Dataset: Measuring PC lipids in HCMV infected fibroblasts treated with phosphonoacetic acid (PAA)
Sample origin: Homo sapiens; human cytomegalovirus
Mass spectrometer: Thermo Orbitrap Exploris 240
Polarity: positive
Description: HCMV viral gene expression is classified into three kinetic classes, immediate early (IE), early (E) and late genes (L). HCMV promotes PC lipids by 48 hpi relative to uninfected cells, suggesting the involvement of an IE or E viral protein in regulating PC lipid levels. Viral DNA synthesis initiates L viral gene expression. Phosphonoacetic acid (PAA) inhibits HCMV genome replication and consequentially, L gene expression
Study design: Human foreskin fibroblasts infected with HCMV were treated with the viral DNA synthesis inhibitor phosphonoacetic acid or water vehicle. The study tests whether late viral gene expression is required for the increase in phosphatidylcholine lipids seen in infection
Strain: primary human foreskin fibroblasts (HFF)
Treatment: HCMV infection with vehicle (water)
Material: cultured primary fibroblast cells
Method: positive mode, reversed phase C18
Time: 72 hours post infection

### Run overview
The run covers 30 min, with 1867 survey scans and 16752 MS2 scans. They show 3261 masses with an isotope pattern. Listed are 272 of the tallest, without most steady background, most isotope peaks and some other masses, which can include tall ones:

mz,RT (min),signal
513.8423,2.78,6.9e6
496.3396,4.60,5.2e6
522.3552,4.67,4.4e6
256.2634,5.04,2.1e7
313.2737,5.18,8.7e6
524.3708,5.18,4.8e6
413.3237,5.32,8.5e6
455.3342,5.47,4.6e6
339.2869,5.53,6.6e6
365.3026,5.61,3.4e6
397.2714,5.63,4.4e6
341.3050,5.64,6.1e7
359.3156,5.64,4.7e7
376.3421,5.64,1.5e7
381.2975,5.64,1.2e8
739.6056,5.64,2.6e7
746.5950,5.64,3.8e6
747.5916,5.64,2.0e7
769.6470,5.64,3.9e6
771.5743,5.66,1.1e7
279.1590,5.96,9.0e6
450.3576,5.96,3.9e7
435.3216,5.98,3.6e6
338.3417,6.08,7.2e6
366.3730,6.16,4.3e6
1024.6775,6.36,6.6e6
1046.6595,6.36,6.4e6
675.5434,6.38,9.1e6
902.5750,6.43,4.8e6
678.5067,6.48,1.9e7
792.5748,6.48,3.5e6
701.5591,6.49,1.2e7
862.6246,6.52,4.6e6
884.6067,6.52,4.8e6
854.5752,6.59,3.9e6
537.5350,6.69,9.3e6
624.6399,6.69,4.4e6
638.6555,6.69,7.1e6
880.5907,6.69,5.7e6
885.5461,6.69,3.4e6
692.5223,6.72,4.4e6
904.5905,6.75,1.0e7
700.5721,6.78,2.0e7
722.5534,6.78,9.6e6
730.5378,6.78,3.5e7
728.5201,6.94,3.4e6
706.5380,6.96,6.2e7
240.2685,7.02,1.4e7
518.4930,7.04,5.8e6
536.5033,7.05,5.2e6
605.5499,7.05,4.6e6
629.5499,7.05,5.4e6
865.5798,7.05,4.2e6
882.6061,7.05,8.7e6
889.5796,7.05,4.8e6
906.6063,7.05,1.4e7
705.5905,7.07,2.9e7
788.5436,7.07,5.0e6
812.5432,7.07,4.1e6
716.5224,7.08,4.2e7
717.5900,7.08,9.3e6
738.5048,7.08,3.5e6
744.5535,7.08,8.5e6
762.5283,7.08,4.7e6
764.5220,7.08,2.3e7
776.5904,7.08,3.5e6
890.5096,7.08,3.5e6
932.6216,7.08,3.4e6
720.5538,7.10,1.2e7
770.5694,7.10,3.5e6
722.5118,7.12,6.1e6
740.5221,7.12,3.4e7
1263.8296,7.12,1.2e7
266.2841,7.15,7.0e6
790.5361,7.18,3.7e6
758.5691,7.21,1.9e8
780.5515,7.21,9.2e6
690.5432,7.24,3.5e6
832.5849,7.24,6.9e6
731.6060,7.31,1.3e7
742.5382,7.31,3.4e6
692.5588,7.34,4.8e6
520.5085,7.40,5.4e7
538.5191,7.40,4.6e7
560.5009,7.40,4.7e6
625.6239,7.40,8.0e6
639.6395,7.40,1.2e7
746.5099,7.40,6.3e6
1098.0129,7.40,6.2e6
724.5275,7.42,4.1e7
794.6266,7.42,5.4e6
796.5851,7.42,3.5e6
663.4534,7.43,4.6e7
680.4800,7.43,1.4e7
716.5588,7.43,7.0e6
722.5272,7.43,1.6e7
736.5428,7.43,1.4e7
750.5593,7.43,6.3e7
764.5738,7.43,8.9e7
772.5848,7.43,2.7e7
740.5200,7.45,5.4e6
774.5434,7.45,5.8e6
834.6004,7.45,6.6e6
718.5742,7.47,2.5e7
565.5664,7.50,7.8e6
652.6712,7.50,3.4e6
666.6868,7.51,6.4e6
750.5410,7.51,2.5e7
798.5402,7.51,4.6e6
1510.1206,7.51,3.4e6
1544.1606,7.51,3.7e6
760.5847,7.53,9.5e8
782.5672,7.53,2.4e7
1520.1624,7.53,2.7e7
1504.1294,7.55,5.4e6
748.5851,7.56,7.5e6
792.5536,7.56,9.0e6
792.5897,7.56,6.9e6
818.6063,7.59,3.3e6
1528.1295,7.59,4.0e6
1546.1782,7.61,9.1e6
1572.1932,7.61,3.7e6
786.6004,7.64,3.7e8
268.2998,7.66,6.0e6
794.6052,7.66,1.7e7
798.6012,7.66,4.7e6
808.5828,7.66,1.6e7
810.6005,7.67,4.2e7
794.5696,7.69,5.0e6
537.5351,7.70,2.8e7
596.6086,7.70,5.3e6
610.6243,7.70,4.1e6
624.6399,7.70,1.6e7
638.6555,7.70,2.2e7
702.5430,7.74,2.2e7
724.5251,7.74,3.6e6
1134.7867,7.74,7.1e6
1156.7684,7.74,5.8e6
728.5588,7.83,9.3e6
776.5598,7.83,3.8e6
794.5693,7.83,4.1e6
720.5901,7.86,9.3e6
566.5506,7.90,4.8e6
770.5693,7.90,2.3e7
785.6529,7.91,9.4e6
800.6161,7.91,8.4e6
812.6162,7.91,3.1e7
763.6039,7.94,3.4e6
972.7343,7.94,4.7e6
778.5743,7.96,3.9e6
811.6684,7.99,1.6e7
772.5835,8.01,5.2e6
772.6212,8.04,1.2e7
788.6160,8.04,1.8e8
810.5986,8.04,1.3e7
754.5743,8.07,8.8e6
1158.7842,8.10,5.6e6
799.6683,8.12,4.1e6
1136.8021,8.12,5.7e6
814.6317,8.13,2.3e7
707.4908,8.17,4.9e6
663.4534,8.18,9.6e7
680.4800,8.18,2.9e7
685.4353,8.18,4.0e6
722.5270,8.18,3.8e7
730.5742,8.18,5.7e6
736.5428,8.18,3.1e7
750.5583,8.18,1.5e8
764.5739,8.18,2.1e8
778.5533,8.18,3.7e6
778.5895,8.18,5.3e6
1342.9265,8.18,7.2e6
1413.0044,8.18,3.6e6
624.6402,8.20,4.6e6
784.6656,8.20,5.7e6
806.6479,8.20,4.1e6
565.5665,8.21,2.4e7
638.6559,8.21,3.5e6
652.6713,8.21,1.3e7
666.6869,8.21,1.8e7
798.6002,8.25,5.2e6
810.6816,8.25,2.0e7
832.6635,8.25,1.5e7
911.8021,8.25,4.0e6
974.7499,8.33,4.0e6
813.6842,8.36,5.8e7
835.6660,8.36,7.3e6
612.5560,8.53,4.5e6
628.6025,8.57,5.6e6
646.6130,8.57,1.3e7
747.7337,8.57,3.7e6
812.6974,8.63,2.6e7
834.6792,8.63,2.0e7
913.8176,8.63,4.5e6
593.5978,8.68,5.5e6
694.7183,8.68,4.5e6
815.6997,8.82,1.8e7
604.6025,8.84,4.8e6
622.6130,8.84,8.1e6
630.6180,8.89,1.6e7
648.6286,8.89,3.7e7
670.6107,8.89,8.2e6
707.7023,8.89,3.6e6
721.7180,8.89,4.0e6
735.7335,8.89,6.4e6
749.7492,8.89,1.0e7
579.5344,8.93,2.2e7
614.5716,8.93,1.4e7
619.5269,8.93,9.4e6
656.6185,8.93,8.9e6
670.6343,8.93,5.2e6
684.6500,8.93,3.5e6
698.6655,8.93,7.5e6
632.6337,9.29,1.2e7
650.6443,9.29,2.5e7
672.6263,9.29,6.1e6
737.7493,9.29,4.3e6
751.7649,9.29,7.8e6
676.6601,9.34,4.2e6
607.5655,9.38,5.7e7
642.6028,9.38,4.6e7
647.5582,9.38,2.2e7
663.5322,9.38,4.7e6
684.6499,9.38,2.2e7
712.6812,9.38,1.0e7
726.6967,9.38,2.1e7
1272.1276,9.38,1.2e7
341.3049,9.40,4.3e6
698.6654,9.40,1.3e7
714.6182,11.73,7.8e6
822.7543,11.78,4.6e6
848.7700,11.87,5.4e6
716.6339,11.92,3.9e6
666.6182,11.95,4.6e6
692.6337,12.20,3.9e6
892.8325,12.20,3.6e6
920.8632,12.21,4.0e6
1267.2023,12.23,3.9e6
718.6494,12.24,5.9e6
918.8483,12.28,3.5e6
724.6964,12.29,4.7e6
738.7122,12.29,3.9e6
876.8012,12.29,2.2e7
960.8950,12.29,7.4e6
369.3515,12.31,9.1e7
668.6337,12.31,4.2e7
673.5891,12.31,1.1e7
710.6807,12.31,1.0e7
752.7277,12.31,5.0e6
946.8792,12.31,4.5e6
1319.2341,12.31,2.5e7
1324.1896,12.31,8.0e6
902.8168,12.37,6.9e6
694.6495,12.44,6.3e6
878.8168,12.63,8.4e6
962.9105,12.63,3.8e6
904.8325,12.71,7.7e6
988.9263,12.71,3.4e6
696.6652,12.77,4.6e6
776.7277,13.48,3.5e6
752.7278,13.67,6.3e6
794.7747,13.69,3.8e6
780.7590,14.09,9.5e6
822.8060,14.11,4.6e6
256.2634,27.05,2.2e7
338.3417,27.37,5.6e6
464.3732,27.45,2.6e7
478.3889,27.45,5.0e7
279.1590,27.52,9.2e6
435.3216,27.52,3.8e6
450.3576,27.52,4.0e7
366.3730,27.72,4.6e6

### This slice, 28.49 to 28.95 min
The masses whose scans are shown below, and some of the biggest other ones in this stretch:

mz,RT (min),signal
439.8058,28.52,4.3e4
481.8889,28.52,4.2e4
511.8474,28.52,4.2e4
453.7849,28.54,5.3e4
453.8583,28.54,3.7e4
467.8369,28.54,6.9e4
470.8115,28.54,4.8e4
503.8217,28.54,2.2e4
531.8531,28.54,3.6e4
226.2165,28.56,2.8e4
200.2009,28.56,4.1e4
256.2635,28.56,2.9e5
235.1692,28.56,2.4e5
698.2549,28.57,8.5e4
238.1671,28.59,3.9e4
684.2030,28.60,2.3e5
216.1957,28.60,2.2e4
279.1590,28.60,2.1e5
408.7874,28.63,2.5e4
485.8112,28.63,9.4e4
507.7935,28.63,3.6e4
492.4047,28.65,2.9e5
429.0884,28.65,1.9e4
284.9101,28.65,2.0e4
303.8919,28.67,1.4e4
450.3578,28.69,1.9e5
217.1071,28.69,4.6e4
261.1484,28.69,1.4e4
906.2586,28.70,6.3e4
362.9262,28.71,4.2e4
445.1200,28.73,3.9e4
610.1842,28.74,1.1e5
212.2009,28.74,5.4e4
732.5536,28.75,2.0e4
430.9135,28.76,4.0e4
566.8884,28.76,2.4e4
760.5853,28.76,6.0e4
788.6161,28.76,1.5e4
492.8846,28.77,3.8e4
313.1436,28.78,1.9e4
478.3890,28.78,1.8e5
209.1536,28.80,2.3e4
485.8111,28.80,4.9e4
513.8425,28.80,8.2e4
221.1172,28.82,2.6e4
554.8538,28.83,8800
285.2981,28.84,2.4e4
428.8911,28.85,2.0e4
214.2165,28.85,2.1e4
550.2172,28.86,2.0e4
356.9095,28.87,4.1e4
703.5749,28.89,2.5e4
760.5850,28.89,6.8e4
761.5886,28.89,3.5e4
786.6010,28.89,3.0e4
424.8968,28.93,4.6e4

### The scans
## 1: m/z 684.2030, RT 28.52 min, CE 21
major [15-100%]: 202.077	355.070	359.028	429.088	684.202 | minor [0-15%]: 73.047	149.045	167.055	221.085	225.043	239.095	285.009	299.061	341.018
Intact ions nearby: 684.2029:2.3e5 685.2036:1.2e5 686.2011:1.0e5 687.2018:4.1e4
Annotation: Reads as siloxane background ion.

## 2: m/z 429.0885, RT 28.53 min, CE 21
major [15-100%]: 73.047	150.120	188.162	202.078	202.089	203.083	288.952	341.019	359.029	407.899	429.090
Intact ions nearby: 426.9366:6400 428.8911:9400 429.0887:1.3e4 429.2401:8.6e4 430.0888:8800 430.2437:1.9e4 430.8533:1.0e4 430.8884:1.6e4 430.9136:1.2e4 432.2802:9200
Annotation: Reads as siloxane background ion. The spectrum may be mixed.

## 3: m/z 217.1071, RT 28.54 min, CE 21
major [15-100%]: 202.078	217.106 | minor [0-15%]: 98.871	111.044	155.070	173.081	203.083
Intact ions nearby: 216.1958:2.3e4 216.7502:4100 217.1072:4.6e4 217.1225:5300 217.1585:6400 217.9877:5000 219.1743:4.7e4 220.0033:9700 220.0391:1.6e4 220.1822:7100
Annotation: Tentative composition C10H17O5+. The call may need more than this one scan.

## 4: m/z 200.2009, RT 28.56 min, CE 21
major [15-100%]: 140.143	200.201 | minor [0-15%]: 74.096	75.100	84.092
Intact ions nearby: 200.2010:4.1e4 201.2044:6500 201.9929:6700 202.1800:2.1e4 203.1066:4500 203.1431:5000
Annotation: Likely formula C12H25NO ([M+H]+, ion C12H26NO+).
Fragment ions:
- 200.201: precursor
- 140.143: C9H18N+ (C3H8O lost)
- 74.096: C4H12N+

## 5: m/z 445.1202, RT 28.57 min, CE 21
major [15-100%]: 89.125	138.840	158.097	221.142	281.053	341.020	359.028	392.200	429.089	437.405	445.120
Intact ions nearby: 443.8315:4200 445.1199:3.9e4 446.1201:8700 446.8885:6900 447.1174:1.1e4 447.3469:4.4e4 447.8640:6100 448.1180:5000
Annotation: Reads as siloxane background ion. This scan alone may not settle the call.

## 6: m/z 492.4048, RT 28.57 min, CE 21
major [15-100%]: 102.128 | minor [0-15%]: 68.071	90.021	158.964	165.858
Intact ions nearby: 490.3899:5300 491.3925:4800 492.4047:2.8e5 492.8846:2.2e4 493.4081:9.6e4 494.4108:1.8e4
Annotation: Tentative composition C30H54NO4+.
Fragment ions:
- 102.128: C6H16N+

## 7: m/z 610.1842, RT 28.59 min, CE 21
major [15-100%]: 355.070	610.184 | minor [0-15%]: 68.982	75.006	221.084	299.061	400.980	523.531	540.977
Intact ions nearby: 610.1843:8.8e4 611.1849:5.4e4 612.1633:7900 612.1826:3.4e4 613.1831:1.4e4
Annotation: Reads as siloxane background ion. This scan alone may not settle the call.

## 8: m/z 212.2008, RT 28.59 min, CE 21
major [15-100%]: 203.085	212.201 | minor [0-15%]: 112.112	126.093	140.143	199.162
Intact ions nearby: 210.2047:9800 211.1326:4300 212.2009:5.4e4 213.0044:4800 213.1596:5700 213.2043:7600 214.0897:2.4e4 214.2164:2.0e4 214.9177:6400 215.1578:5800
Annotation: Tentative composition C13H26NO+.

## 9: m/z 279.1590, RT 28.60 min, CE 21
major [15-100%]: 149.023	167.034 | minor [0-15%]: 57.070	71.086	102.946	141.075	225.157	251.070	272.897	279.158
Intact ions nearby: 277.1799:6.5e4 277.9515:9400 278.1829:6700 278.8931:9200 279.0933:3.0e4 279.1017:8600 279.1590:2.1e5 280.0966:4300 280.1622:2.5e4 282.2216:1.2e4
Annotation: Tentatively MEHP, CCCCC(CC)COC(=O)c1ccccc1C(=O)O (C16H22O4, [M+H]+). Class: Benzene and substituted derivatives.
Ranked candidates for C16H22O4 [M+H]+:
- MEHP, CCCCC(CC)COC(=O)c1ccccc1C(=O)O 0.65
- Octyl hydrogen phthalate, CCCCCCCCOC(=O)c1ccccc1C(=O)O 0.04
- none of these 0.31
Fragment ions:
- 279.158: precursor
- 167.034: C8H7O4+
- 149.023: C8H5O3+
- 71.086: C5H11+
- 57.070: C4H9+

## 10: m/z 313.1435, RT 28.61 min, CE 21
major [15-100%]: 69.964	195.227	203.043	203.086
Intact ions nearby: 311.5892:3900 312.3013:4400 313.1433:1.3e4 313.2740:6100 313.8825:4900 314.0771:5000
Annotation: Tentative composition C19H21O4+.
Fragment ions:
- 203.086: C16H11+

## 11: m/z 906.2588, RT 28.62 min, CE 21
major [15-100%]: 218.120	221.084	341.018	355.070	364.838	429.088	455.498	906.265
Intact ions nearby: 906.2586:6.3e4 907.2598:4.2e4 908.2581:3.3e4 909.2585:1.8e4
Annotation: Reads as siloxane background ion.

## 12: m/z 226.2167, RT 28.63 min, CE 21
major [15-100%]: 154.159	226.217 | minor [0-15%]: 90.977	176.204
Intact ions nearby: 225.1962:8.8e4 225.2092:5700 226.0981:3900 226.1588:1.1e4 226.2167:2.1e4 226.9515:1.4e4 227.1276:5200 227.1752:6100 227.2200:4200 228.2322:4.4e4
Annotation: Tentative composition C14H28NO+. This scan alone may not settle the call.

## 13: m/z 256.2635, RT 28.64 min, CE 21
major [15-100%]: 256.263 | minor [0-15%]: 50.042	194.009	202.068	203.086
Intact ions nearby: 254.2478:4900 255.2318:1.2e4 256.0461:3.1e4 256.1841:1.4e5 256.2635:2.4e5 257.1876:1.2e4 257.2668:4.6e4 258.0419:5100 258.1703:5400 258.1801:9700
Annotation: Tentative composition C16H34NO+.

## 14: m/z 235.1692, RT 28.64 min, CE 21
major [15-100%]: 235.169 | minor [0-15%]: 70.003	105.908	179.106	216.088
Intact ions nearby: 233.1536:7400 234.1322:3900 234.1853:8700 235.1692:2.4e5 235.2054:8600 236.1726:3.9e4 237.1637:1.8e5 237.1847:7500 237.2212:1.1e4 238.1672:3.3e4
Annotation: Tentative composition C15H23O2+.

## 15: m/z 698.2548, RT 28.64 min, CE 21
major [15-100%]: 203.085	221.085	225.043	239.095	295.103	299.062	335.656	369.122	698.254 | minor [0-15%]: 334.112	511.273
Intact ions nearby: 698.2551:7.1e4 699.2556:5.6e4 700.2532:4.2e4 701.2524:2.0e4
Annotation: Reads as siloxane background ion. This scan alone may not settle the call.

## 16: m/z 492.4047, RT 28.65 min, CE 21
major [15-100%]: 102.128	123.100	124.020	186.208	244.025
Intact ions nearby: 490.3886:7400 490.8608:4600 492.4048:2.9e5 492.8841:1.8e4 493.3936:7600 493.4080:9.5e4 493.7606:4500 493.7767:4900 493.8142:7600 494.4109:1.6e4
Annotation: Tentative composition C30H54NO4+. This scan alone may not settle the call. Some main peaks are unassigned, so the spectrum may be mixed.

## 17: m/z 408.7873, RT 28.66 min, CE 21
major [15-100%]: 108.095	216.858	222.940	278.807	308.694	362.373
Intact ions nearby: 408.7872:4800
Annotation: Reads as inorganic or metal-containing ion.

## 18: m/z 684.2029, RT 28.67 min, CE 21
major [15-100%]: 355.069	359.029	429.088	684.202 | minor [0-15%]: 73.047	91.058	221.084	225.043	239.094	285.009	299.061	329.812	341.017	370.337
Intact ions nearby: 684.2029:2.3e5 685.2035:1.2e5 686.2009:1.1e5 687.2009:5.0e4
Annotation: Reads as siloxane background ion.

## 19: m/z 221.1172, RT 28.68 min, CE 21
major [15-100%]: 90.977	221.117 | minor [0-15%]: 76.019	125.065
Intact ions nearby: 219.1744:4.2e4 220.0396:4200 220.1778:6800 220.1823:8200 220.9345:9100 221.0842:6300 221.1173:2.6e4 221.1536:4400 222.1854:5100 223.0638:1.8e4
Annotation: Tentative composition C13H17O3+. Possibly formed in the source.

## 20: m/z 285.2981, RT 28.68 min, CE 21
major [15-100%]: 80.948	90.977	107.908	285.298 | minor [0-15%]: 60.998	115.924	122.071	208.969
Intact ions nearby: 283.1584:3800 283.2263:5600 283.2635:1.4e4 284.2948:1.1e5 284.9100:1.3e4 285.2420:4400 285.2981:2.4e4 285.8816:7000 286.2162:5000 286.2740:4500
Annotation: Tentative composition C18H38NO+. The selected precursor is its M+1 isotope peak. The spectrum may be mixed.

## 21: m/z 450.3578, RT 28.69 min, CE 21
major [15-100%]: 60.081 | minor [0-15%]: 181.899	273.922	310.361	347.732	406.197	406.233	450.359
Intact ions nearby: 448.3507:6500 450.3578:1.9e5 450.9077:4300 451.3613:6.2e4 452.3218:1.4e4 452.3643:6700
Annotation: Tentative composition C27H48NO4+. This scan alone may not settle the call.
Fragment ions:
- 450.359: precursor
- 60.081: C3H10N+

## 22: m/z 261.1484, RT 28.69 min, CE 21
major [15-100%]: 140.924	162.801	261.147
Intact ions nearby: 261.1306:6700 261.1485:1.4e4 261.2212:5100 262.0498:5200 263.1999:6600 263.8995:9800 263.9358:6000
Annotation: The ion is C16H21O3+. Another ion of the same compound would help confirm this.

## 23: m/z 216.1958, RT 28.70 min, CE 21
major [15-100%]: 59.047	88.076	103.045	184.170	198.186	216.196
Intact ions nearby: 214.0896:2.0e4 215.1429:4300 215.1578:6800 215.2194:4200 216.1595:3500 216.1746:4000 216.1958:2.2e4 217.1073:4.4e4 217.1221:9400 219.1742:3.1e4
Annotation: Likely formula C12H25NO2 ([M+H]+, ion C12H26NO2+).
Ranked candidates for C12H25NO2 [M+H]+:
- 2-[1-(2-methoxyethyl)-4,4-dimethylpiperidin-3-yl]ethanol, COCCN1CCC(C)(C)C(CCO)C1 0.05
- 8-morpholin-4-yloctan-1-ol, OCCCCCCCCN1CCOCC1 (in silico) 0.03
- none of these 0.92
Fragment ions:
- 216.196: precursor
- 198.186: C12H24NO+ (H2O lost)
- 184.170: C11H22NO+ (CH4O lost)
- 88.076: C4H10NO+

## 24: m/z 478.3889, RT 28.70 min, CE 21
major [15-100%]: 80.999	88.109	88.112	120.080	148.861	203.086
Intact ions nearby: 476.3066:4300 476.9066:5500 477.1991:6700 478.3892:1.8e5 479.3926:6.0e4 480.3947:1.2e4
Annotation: Tentative composition C29H52NO4+.

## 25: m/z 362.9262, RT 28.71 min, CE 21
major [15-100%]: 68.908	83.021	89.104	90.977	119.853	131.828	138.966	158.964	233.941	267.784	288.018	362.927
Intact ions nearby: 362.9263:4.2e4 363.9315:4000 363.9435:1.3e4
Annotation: Reads as salt cluster ion.

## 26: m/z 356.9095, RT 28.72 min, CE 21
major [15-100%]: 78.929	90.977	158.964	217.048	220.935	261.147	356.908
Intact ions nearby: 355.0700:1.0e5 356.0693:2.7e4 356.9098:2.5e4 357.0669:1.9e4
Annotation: Reads as inorganic or metal-containing ion.

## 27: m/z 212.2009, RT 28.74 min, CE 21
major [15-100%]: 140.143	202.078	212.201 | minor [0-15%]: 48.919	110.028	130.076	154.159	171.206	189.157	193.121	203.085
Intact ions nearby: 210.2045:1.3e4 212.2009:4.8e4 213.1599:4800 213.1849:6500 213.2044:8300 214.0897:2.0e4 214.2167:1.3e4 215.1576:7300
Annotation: Tentative composition C13H26NO+.

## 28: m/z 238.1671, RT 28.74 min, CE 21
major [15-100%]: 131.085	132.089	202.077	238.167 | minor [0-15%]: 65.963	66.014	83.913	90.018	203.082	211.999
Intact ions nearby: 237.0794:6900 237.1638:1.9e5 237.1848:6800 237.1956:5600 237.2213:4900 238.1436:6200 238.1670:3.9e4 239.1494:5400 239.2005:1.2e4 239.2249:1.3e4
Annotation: Tentative composition C18H21+. The selected precursor is its M+1 isotope peak.

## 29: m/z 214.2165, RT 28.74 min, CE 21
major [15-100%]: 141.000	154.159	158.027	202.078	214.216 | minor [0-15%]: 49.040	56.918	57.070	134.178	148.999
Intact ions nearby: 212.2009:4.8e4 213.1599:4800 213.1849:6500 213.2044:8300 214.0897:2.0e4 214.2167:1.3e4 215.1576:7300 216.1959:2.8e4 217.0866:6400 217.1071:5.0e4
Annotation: Tentative composition C13H28NO+. The spectrum may be mixed.

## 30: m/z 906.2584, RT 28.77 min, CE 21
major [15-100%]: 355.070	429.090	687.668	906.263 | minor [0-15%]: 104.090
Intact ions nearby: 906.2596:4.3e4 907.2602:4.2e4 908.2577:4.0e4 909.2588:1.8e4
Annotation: Reads as siloxane background ion. This scan alone may not settle the call.

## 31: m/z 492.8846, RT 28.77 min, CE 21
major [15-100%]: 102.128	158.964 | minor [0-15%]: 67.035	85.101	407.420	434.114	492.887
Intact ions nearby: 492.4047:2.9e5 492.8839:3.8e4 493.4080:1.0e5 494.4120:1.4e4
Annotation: Unassigned. The spectrum may be mixed.

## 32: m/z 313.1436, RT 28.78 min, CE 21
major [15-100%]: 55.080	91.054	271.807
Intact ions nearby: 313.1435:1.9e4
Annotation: Likely formula C19H20O4 ([M+H]+, ion C19H21O4+).

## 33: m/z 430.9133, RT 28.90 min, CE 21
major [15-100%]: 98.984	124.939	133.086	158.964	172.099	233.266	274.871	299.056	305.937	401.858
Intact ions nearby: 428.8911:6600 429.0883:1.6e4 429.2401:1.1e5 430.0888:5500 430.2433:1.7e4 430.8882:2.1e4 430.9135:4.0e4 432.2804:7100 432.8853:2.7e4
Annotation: Reads as salt cluster ion.

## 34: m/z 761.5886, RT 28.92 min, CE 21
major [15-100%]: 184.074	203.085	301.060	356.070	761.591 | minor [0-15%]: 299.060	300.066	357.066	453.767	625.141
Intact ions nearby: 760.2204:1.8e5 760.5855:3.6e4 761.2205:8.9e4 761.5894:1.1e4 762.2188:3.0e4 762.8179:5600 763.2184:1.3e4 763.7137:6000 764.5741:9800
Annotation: Likely the lipid PC 34:1 (C42H82NO8P, [M+H]+). The selected precursor is its M+1 isotope peak. The spectrum may be mixed.

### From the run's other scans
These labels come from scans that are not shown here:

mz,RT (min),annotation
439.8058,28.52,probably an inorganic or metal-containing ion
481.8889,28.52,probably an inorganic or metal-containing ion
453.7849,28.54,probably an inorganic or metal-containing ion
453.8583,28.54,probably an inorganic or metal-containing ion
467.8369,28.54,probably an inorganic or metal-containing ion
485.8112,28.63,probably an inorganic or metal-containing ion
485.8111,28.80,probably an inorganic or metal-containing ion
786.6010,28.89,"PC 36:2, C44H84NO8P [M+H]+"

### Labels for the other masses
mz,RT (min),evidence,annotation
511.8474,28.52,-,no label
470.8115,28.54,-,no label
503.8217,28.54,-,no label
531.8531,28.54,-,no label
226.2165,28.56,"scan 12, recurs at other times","tentatively C14H28NO+ (perhaps background, or a peak's tail)"
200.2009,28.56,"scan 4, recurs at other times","probably C12H25NO [M+H]+ (perhaps background, or a peak's tail)"
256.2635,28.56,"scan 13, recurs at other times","tentatively C16H34NO+ (perhaps background, or a peak's tail)"
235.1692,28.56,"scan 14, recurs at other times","tentatively C15H23O2+ (perhaps background, or a peak's tail)"
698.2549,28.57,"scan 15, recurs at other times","probably a siloxane background ion (perhaps background, or a peak's tail)"
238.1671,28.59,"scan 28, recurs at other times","perhaps an isotope peak of C18H21+ (perhaps background, or a peak's tail)"
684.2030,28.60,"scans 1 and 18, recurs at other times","probably a siloxane background ion (perhaps background, or a peak's tail)"
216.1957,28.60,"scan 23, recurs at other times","probably C12H25NO2 [M+H]+ (perhaps background, or a peak's tail)"
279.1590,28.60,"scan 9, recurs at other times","tentatively MEHP, C16H22O4 [M+H]+, usually a lab contaminant (perhaps background, or a peak's tail)"
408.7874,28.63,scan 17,probably an inorganic or metal-containing ion
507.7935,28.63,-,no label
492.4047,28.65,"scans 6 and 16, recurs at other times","tentatively C30H54NO4+ (perhaps background, or a peak's tail)"
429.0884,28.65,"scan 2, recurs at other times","probably a siloxane background ion (perhaps background, or a peak's tail)"
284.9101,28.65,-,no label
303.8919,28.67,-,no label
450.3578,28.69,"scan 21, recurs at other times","tentatively C27H48NO4+ (perhaps background, or a peak's tail)"
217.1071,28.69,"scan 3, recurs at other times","tentatively C10H17O5+ (perhaps background, or a peak's tail)"
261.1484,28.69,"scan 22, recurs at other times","probably C16H21O3+ (perhaps background, or a peak's tail)"
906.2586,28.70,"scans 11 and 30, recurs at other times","probably a siloxane background ion (perhaps background, or a peak's tail)"
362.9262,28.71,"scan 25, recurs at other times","probably a salt cluster ion (perhaps background, or a peak's tail)"
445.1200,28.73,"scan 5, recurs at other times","probably a siloxane background ion (perhaps background, or a peak's tail)"
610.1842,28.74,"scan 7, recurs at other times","probably a siloxane background ion (perhaps background, or a peak's tail)"
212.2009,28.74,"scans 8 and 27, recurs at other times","tentatively C13H26NO+ (perhaps background, or a peak's tail)"
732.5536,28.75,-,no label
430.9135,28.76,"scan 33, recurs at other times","probably a salt cluster ion (perhaps background, or a peak's tail)"
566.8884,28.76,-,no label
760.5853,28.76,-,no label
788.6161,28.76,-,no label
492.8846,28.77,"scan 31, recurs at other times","no label (perhaps background, or a peak's tail)"
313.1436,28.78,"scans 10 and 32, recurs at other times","probably C19H20O4 [M+H]+ (perhaps background, or a peak's tail)"
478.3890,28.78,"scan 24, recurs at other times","tentatively C29H52NO4+ (perhaps background, or a peak's tail)"
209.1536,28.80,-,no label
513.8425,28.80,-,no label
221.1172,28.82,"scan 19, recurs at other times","tentatively C13H17O3+ (perhaps background, or a peak's tail)"
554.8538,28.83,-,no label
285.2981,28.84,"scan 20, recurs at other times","perhaps an isotope peak of C18H38NO+ (perhaps background, or a peak's tail)"
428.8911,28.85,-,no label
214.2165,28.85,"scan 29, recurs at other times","tentatively C13H28NO+ (the spectrum may be mixed) (perhaps background, or a peak's tail)"
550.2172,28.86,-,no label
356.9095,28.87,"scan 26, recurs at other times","probably an inorganic or metal-containing ion (perhaps background, or a peak's tail)"
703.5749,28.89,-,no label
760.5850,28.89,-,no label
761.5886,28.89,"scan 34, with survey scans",probably an isotope peak of 760.5850
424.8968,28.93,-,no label